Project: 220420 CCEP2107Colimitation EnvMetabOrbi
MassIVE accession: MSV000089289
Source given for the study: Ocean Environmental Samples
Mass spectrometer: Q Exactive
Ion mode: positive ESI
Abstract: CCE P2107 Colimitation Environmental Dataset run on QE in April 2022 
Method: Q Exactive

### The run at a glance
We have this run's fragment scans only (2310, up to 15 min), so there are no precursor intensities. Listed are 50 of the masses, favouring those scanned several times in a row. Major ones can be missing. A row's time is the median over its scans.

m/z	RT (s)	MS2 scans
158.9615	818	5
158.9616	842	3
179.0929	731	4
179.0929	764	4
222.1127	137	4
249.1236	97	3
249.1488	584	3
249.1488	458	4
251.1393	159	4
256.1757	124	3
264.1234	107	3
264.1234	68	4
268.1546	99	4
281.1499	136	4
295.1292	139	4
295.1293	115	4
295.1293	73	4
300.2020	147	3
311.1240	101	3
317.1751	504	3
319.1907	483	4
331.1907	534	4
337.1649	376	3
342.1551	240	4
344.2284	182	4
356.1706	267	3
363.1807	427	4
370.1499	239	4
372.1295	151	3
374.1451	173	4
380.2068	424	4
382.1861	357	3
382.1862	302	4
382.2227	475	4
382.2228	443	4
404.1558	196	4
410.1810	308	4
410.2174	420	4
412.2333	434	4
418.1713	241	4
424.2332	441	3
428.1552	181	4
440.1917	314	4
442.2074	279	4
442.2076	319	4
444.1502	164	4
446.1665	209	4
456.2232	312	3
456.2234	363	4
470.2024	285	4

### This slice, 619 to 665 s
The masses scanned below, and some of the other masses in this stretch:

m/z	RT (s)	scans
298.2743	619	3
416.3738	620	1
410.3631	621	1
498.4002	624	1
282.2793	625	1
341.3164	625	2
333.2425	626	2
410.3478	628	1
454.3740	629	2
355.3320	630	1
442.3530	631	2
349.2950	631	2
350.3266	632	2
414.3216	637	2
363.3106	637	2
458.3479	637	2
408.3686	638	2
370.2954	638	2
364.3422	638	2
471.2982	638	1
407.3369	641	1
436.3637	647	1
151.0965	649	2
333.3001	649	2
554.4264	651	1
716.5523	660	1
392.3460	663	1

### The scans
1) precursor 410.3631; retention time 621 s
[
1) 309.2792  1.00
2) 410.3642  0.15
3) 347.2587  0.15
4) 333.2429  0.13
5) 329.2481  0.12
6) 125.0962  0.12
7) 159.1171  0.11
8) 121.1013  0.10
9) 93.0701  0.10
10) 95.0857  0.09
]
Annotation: Ion C25H48NO3+, likely [M]+ of C25H48NO3; structure open. (p = 0.79).
Ranked candidates for C25H48NO3 [M]+:
- CCCCCCCCC=CCCCCCCCC(=O)OCC[N+]1(C)CCOCC1 (in silico) 0.10
- something else 0.90
Annotated peaks:
- m/z 93.0701 C7H9+
- m/z 95.0857 C7H11+
- m/z 125.0962 C8H13O+
- m/z 159.1171 C12H15+
- m/z 309.2792 C20H37O2+
- m/z 410.3642 precursor

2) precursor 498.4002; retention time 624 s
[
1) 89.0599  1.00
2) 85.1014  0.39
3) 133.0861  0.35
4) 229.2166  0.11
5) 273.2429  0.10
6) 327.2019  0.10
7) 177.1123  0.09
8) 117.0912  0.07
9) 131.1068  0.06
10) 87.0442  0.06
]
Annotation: [M+NH4]+ of C25H52O8; a weak lead is CCCCCCCCCCCOCCOCCOCCOCCOCCOCCOCCO or something close to it. (p = 0.50). Likely class: Organooxygen compounds.
Annotated peaks:
- m/z 85.1014 C6H13+
- m/z 87.0442 C4H7O2+
- m/z 89.0599 C4H9O2+
- m/z 117.0912 C6H13O2+
- m/z 131.1068 C7H15O2+
- m/z 177.1123 C8H17O4+
- m/z 229.2166 C14H29O2+
- m/z 273.2429 C16H33O3+
- m/z 327.2019 C14H31O8+

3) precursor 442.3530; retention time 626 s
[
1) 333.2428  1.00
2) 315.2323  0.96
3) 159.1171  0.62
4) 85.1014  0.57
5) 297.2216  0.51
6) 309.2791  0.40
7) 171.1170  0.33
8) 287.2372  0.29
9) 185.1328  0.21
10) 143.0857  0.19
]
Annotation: Ion formula probably C25H48NO5+. This scan alone may not settle the call. (p = 0.75).
Annotated peaks:
- m/z 85.1014 C6H13+
- m/z 143.0857 C11H11+
- m/z 159.1171 C12H15+
- m/z 171.1170 C13H15+
- m/z 185.1328 C14H17+
- m/z 309.2791 C20H37O2+

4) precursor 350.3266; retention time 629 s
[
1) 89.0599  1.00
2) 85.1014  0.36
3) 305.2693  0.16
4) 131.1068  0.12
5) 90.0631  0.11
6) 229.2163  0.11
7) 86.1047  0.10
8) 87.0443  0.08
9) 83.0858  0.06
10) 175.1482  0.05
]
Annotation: Ion C19H44NO4+, likely [M+NH4]+ of C19H40O4; structure open. (p = 0.89).
Annotated peaks:
- m/z 83.0858 C6H11+
- m/z 85.1014 C6H13+
- m/z 87.0443 C4H7O2+
- m/z 131.1068 C7H15O2+
- m/z 175.1482 C13H19+
- m/z 305.2693 C17H37O4+

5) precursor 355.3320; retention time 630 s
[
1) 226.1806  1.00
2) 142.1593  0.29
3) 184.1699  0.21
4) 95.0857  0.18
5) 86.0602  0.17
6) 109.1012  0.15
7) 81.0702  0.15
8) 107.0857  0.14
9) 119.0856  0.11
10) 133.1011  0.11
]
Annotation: Ion C21H43N2O2+, likely [M+H]+ of C21H42N2O2; structure open. (p = 0.85). Likely class: Carboxylic acids and derivatives.
Annotated peaks:
- m/z 81.0702 C6H9+
- m/z 86.0602 C4H8NO+
- m/z 95.0857 C7H11+
- m/z 107.0857 C8H11+
- m/z 109.1012 C8H13+
- m/z 119.0856 C9H11+
- m/z 142.1593 C9H20N+
- m/z 184.1699 C11H22NO+
- m/z 226.1806 C13H24NO2+

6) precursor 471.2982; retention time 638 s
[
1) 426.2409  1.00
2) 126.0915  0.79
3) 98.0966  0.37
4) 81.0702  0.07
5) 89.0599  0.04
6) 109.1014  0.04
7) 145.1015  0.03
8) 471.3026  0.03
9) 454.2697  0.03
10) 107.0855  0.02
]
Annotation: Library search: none. Ranked ion formulas (unconfirmed): C26H39N4O4+, score 0.25. Neutral losses: C2H7N to 426.2409. Fragments with one fitting formula: 126.0915 C7H12NO+, 98.0966 C6H12N+, 81.0702 C6H9+.

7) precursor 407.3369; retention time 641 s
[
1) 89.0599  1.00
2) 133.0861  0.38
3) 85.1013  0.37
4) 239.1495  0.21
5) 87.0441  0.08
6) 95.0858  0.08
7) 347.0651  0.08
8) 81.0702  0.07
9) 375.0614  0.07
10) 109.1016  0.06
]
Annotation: Likely Laureth-5, CCCCCCCCCCCCOCCOCCOCCOCCOCCO or a close isomer (C22H46O6, [M+H]+). (p = 0.70). Likely class: Organooxygen compounds.
Annotated peaks:
- m/z 81.0702 C6H9+
- m/z 85.1013 C6H13+
- m/z 87.0441 C4H7O2+
- m/z 95.0858 C7H11+
- m/z 109.1016 C8H13+
- m/z 239.1495 C10H23O6+

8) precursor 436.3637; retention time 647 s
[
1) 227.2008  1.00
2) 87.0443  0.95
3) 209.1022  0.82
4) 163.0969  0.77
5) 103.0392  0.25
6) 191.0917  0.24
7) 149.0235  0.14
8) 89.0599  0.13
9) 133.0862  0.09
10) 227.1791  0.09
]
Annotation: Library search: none. Ranked ion formulas (unconfirmed): C23H50NO6+, score 0.86. If right, neutral C23H46O6, [M+NH4]+. If C23H50NO6+: assigned ions: 227.2008 C14H27O2+, 227.1791 C17H23+, 209.1022 C8H17O6+, 191.0917 C8H15O5+, 163.0969 C7H15O4+, 103.0392 C4H7O3+, 87.0443 C4H7O2+.

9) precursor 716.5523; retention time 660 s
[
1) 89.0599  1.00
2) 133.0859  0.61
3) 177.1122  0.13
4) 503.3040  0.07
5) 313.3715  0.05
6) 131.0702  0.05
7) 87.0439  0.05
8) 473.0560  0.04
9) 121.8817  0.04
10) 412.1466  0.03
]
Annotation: Ion C36H78NO12+, likely [M+NH4]+ of C36H74O12; structure open. (p = 0.76). Likely class: Organooxygen compounds.
Ranked candidates for C36H74O12 [M+NH4]+:
- CCCCCCCCCCCCCCOCCOCCOCCOCCOCCOCCOCCOCCOCCOCCOCCO 0.46
- something else 0.54
Annotated peaks:
- m/z 87.0439 C4H7O2+
- m/z 89.0599 C4H9O2+
- m/z 131.0702 C6H11O3+
- m/z 177.1122 C8H17O4+

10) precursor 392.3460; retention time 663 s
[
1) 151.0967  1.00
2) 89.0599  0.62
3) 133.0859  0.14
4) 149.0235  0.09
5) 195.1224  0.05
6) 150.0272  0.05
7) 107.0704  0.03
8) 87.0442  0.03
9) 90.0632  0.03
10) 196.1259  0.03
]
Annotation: Ion formula probably C22H47O5+. What was isolated is the M+1 isotope of that ion. (p = 0.52)

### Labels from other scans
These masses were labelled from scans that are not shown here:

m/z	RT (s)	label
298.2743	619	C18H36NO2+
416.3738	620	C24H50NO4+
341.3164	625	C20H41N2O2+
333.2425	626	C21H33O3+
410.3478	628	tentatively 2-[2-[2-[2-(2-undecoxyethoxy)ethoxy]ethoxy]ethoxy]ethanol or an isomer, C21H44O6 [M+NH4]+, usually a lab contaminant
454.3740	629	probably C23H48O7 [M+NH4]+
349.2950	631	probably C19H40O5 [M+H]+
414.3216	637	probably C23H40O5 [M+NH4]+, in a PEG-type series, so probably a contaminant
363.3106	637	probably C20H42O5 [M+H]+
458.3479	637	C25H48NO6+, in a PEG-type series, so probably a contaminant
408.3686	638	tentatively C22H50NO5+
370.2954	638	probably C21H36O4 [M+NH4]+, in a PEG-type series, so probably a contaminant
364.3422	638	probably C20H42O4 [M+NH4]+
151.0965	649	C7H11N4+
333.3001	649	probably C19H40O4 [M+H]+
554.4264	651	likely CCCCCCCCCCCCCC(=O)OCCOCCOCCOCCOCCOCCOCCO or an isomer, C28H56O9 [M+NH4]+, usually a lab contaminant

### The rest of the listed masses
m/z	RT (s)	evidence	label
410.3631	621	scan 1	probably C25H48NO3 [M]+
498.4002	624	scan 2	tentatively CCCCCCCCCCCOCCOCCOCCOCCOCCOCCOCCO or an isomer, C25H52O8 [M+NH4]+, usually a lab contaminant
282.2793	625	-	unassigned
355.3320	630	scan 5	probably C21H42N2O2 [M+H]+
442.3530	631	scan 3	tentatively C25H48NO5+
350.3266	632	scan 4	probably C19H40O4 [M+NH4]+
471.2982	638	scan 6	unassigned
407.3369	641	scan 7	likely Laureth-5 or an isomer, C22H46O6 [M+H]+, usually a lab contaminant
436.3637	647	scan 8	unassigned
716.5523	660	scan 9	probably C36H74O12 [M+NH4]+
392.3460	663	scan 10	perhaps an isotope peak of C22H47O5+